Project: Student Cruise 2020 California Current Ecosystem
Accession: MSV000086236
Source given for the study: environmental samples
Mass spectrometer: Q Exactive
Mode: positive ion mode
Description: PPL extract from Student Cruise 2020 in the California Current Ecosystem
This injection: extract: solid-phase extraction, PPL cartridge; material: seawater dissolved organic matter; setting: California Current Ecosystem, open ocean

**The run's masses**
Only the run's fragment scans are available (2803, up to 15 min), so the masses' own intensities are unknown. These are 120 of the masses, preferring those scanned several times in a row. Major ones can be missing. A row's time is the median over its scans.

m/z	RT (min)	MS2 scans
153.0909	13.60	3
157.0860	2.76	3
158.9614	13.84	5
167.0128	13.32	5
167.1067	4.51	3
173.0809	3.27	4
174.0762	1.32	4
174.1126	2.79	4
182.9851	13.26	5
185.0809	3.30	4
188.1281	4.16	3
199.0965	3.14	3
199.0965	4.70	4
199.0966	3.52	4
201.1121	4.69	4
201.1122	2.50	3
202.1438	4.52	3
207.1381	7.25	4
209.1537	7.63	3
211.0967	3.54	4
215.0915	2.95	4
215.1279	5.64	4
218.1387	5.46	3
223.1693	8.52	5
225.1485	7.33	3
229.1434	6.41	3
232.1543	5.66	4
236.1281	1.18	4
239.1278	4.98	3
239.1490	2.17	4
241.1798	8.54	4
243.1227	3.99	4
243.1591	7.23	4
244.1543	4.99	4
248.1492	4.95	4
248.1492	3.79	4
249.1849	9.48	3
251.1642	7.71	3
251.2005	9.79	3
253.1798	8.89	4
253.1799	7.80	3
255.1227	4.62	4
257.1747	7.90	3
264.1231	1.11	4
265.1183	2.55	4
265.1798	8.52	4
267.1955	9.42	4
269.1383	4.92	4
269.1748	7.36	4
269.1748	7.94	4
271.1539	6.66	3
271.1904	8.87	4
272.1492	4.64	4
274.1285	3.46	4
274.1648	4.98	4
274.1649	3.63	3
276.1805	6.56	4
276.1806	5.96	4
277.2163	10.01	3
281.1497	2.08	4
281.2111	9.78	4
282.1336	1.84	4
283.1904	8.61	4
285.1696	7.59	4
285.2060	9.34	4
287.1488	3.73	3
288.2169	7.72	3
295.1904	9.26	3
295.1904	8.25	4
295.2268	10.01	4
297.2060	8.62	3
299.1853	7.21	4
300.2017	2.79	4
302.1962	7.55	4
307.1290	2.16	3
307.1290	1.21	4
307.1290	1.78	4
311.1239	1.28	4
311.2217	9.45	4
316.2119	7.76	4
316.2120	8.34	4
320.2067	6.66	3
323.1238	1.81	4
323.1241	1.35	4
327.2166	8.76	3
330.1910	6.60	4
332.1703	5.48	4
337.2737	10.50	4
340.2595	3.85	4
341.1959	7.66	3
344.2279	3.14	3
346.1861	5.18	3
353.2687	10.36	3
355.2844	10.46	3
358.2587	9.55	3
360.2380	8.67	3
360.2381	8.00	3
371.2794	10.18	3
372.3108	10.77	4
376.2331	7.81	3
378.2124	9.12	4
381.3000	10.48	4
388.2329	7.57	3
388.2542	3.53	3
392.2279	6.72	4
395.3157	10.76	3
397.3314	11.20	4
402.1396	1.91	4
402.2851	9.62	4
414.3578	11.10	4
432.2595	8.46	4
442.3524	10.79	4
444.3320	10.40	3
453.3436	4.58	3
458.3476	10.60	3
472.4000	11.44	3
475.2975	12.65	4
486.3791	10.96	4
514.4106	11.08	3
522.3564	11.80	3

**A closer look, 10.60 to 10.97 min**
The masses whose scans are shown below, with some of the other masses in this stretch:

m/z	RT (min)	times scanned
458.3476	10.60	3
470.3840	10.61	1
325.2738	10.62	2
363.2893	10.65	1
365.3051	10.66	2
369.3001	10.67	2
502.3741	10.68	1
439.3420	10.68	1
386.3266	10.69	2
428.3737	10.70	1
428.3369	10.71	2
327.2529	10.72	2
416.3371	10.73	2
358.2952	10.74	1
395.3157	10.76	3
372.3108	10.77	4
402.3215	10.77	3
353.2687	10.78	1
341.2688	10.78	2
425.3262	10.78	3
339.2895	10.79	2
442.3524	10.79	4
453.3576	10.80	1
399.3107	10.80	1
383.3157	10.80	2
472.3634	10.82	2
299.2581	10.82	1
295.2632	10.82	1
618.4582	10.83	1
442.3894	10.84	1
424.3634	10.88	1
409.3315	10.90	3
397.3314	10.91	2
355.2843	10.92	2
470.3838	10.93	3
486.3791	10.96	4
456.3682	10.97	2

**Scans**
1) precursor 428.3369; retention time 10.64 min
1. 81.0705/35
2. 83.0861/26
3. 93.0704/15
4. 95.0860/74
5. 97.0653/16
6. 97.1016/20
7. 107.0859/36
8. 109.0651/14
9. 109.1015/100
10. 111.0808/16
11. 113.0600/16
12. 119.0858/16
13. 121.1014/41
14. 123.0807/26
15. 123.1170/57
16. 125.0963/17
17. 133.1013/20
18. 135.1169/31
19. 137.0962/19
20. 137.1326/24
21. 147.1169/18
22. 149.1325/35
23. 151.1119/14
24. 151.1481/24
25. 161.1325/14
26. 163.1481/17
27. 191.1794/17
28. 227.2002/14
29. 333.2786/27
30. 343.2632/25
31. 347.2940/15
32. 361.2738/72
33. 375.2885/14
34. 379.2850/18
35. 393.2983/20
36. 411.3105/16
The ion is C24H46NO5+. Confidence 0.99.

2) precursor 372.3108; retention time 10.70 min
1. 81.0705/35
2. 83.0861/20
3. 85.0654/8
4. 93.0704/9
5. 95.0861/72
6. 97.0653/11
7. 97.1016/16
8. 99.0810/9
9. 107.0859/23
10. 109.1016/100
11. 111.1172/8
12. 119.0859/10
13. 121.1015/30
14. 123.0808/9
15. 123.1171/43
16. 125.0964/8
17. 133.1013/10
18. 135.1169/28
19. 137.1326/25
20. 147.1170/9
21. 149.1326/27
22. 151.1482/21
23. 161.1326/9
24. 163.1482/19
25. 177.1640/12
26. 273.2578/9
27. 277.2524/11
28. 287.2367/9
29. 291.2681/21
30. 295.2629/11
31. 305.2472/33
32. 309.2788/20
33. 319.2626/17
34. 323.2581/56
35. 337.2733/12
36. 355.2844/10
C21H42NO4+; most likely C21H38O4 as [M+NH4]+. No structure assigned. Confidence 0.97.

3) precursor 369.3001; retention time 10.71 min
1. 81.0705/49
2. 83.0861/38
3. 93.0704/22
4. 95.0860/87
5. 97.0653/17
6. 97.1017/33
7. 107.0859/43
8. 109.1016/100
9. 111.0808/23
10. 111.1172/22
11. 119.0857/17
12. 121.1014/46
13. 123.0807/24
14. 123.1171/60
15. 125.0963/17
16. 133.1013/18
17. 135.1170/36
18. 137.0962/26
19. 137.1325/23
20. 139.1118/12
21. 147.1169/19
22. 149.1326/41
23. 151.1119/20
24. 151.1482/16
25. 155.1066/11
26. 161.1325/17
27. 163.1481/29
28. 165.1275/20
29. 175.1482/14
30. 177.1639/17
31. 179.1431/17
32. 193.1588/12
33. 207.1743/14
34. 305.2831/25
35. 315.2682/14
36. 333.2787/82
The ion is C22H41O4+. Confidence 1.00. Likely class: Fatty Acyls.

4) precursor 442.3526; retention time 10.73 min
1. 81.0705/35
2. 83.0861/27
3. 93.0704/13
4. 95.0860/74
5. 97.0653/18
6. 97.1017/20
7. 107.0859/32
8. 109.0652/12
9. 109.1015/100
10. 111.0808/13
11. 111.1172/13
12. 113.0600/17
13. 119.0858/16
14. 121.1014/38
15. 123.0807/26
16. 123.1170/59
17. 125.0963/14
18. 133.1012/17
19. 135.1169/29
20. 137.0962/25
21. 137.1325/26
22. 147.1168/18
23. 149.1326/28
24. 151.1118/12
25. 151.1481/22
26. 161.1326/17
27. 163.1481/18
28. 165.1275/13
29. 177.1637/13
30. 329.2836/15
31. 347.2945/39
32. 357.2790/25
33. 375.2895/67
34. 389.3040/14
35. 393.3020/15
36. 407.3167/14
The ion is C25H48NO5+. Confidence 1.00. Likely class: Prenol lipids.

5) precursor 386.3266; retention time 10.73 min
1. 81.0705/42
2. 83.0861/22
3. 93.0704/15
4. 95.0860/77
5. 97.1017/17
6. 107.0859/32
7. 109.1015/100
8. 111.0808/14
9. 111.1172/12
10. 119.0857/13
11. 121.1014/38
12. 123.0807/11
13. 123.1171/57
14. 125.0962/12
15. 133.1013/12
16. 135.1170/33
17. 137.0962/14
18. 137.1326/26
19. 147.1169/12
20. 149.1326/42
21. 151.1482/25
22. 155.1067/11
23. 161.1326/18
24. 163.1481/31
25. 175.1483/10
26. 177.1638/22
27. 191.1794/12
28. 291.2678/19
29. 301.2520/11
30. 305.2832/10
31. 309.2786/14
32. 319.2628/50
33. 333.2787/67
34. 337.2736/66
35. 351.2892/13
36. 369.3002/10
C22H44NO4+; most likely C22H40O4 as [M+NH4]+. No structure assigned. Confidence 0.97. Likely class: Fatty Acyls.

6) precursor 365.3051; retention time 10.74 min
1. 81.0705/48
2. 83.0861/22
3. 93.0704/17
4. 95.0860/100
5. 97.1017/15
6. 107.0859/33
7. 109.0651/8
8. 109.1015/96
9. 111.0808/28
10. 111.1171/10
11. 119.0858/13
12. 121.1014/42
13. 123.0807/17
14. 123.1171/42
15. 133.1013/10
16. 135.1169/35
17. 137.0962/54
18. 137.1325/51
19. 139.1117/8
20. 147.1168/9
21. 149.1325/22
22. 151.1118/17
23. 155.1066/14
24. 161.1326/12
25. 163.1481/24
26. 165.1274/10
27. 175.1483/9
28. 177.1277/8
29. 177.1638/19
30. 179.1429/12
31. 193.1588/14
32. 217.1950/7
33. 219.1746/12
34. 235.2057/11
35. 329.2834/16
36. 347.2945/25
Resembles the [M+H]+ spectrum of FA 20:2 (m/z 309.2788); the precursor differs by +C3H4O. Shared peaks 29, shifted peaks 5. Likely C23H40O3, observed as [M+H]+. The formula is firmer than the structure.

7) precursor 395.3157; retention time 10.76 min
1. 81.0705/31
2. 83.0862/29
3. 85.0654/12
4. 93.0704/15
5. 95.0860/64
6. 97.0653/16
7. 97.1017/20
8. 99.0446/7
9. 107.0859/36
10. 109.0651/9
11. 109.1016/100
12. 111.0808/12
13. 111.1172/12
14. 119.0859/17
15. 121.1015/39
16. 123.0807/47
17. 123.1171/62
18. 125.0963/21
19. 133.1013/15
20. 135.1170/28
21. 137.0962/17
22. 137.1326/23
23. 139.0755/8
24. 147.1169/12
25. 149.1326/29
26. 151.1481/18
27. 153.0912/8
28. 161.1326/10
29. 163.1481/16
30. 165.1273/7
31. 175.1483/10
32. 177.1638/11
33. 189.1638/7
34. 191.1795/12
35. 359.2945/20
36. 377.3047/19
The ion is C24H43O4+. Confidence 0.98.

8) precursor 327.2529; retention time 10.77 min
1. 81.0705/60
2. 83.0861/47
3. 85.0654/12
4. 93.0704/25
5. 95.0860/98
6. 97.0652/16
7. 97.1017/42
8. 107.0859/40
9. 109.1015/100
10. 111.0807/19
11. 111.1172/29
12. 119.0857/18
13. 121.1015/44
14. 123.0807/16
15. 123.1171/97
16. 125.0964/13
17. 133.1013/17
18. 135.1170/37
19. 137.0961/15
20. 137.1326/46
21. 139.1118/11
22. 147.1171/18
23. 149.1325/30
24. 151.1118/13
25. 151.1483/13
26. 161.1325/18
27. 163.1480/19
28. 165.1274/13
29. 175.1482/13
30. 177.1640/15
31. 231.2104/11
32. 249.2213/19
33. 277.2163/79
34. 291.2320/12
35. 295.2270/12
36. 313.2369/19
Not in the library, but it fragments like FA 16:1 methyl ester offset by +58.0055 = +C2H2O2. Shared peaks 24, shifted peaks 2. Formula C19H34O4, [M+H]+. The scaffold is a hypothesis.

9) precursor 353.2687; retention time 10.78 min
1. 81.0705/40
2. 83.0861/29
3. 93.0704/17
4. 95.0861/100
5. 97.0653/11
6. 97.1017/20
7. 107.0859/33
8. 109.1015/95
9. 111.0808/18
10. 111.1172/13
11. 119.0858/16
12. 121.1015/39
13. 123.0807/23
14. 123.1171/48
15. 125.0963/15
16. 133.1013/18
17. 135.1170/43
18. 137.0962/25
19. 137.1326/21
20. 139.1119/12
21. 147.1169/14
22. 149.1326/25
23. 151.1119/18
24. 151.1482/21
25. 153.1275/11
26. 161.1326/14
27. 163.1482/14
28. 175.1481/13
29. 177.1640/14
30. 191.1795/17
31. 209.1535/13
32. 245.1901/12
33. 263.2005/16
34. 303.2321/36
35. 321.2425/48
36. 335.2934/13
The ion is C21H37O4+. Confidence 1.00.

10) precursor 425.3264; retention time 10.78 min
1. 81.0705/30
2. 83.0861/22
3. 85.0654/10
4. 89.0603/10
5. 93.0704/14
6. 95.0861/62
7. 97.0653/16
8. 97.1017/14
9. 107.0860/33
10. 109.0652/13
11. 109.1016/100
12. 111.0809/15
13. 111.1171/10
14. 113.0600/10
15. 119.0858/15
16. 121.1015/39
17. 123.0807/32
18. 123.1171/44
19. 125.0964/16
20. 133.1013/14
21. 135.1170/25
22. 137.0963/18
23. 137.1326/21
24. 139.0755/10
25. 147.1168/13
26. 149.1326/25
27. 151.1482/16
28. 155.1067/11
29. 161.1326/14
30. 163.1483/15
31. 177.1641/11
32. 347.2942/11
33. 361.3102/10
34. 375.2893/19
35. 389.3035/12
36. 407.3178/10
C25H45O5+; most likely C25H44O5 as [M+H]+. No structure assigned. Confidence 0.89. Likely class: Prenol lipids.

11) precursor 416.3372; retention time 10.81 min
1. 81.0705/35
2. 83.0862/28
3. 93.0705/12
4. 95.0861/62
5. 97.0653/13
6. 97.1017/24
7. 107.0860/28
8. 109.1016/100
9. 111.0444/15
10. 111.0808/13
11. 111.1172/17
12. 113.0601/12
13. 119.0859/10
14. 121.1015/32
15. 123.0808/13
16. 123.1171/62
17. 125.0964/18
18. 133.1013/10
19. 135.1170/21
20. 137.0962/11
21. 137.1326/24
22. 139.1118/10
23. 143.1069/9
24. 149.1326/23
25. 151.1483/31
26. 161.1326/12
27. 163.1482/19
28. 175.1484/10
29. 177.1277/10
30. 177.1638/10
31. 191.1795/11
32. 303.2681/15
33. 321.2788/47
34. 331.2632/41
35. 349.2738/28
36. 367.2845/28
C23H46NO5+; most likely C23H42O5 as [M+NH4]+. No structure assigned. Confidence 0.98.

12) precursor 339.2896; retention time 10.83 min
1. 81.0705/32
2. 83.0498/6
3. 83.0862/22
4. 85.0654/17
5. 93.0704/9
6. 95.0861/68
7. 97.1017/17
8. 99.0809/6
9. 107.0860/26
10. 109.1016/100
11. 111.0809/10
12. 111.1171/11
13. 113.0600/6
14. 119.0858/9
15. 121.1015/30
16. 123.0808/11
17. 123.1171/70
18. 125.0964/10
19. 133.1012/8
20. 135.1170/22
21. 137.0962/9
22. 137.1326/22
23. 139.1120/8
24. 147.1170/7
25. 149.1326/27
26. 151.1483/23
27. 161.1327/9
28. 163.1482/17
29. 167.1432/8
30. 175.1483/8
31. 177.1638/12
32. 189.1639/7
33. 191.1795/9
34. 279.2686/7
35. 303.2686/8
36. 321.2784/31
The ion is C21H39O3+. Confidence 0.99.

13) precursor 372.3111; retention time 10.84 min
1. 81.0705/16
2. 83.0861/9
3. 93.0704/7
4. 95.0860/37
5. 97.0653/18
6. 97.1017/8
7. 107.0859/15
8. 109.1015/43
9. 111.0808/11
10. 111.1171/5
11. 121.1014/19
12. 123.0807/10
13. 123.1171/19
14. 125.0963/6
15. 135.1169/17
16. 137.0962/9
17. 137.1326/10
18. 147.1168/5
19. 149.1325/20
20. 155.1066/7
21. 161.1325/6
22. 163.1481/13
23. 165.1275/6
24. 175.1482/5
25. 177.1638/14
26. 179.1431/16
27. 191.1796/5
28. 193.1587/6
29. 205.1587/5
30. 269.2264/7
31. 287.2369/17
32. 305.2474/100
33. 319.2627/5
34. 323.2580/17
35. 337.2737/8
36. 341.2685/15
C21H42NO4+; most likely C21H38O4 as [M+NH4]+. No structure assigned. Confidence 0.97.

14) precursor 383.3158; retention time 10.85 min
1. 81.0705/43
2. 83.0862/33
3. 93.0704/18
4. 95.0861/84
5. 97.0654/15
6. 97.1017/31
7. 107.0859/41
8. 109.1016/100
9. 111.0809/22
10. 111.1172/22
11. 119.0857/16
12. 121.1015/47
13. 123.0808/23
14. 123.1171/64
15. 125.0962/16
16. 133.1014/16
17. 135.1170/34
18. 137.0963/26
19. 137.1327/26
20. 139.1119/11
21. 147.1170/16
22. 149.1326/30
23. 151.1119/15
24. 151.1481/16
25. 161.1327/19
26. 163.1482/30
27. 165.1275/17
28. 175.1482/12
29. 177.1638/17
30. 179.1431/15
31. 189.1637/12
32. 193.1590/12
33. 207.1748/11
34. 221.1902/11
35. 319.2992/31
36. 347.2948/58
The ion is C23H43O4+. Confidence 1.00.

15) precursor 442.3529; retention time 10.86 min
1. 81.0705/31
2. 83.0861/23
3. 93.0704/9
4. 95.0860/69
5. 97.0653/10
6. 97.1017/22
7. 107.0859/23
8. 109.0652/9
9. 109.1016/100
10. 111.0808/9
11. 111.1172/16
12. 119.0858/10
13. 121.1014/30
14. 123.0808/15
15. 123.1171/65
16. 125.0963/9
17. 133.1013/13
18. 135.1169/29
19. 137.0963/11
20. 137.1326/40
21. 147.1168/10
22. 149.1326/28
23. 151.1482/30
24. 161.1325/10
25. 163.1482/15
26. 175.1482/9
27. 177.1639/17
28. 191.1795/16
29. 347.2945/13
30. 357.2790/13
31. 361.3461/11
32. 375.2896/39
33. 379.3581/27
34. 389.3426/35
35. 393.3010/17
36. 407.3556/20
Comes out with scan 10, and the two masses fit one molecule, C25H44O5, as [M+H]+ there and [M+NH4]+ here. So this ion is probably C25H48NO5+.

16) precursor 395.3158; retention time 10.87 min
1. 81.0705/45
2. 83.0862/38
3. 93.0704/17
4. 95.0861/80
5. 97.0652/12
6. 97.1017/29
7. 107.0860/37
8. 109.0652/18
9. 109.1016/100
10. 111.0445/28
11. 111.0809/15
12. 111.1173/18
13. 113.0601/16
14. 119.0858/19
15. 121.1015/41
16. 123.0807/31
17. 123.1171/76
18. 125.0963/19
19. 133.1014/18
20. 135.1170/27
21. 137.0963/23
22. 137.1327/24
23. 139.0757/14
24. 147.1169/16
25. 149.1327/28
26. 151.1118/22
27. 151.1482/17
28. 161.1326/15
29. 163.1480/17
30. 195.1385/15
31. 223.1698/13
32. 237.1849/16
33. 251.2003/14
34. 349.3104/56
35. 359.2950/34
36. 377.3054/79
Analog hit: FA 20:2;O | [M+H-H2O]+ | delta +88.0524 | +C4H8O2. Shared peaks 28, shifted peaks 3. That gives C24H43O4+. Treat the relationship as a lead only.

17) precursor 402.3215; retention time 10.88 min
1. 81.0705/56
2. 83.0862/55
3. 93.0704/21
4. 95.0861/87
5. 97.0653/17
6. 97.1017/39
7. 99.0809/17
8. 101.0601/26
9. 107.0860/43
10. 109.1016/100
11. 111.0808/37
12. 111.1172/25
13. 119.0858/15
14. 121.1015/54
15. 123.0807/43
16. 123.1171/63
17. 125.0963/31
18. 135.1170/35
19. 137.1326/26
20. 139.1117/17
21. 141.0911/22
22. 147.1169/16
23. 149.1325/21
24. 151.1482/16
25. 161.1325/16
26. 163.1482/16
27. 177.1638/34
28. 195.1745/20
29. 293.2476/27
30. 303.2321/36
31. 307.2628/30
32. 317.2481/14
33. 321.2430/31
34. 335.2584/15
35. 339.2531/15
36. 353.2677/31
C22H44NO5+; most likely C22H40O5 as [M+NH4]+. No structure assigned. Confidence 0.95.

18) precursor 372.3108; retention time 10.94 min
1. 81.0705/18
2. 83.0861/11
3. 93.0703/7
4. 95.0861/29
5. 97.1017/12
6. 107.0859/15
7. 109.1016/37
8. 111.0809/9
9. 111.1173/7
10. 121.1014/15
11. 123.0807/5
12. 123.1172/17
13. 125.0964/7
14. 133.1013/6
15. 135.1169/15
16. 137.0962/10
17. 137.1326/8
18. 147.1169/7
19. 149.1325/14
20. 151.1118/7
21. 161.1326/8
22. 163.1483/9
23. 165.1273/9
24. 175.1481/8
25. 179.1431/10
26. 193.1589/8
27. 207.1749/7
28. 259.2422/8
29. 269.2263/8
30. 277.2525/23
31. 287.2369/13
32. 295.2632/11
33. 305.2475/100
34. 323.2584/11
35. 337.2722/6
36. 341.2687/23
The ion is C21H42NO4+. Confidence 1.00.

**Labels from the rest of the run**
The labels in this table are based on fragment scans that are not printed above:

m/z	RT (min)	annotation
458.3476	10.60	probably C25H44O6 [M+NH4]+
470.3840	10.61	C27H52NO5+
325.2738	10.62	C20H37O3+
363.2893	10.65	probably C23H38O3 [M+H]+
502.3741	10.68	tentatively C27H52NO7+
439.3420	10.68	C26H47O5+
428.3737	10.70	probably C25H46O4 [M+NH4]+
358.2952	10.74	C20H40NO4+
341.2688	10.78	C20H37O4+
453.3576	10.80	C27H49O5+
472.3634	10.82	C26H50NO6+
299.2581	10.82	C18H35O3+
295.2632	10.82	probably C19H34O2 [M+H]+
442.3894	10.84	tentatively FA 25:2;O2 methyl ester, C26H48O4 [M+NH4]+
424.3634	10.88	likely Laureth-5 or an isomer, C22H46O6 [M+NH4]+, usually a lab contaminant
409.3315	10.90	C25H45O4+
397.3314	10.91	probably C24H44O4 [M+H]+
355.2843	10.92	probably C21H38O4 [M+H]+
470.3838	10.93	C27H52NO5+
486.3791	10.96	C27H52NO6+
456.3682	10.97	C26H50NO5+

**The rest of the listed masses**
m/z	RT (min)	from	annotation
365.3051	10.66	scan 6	probably C23H40O3 [M+H]+
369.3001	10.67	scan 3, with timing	probably [M+H]+ of the molecule that gives 386.3266 (C22H40O4)
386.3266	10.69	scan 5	probably C22H40O4 [M+NH4]+
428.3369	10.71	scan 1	C24H46NO5+
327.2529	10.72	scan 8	probably C19H34O4 [M+H]+
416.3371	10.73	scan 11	probably C23H42O5 [M+NH4]+
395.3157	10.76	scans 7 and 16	C24H43O4+
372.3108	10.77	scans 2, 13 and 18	probably C21H38O4 [M+NH4]+
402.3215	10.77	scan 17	probably C22H40O5 [M+NH4]+
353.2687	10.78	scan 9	C21H37O4+
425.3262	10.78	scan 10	probably C25H44O5 [M+H]+
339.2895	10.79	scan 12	C21H39O3+
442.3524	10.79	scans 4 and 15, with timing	probably [M+NH4]+ of the molecule that gives 425.3262 (C25H44O5)
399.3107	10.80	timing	probably [M+H]+ of the molecule that gives 416.3371 (C23H42O5)
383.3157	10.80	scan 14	C23H43O4+
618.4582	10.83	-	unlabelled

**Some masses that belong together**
- At 10.69 min, 2 masses probably come from one molecule, C22H40O4: 386.3266 [M+NH4]+ and 369.3001 [M+H]+.
- At 10.73 min, 2 masses probably come from one molecule, C23H42O5: 416.3371 [M+NH4]+ and 399.3107 [M+H]+.
- At 10.78 min, 2 masses probably come from one molecule, C25H44O5: 425.3262 [M+H]+ and 442.3524 [M+NH4]+.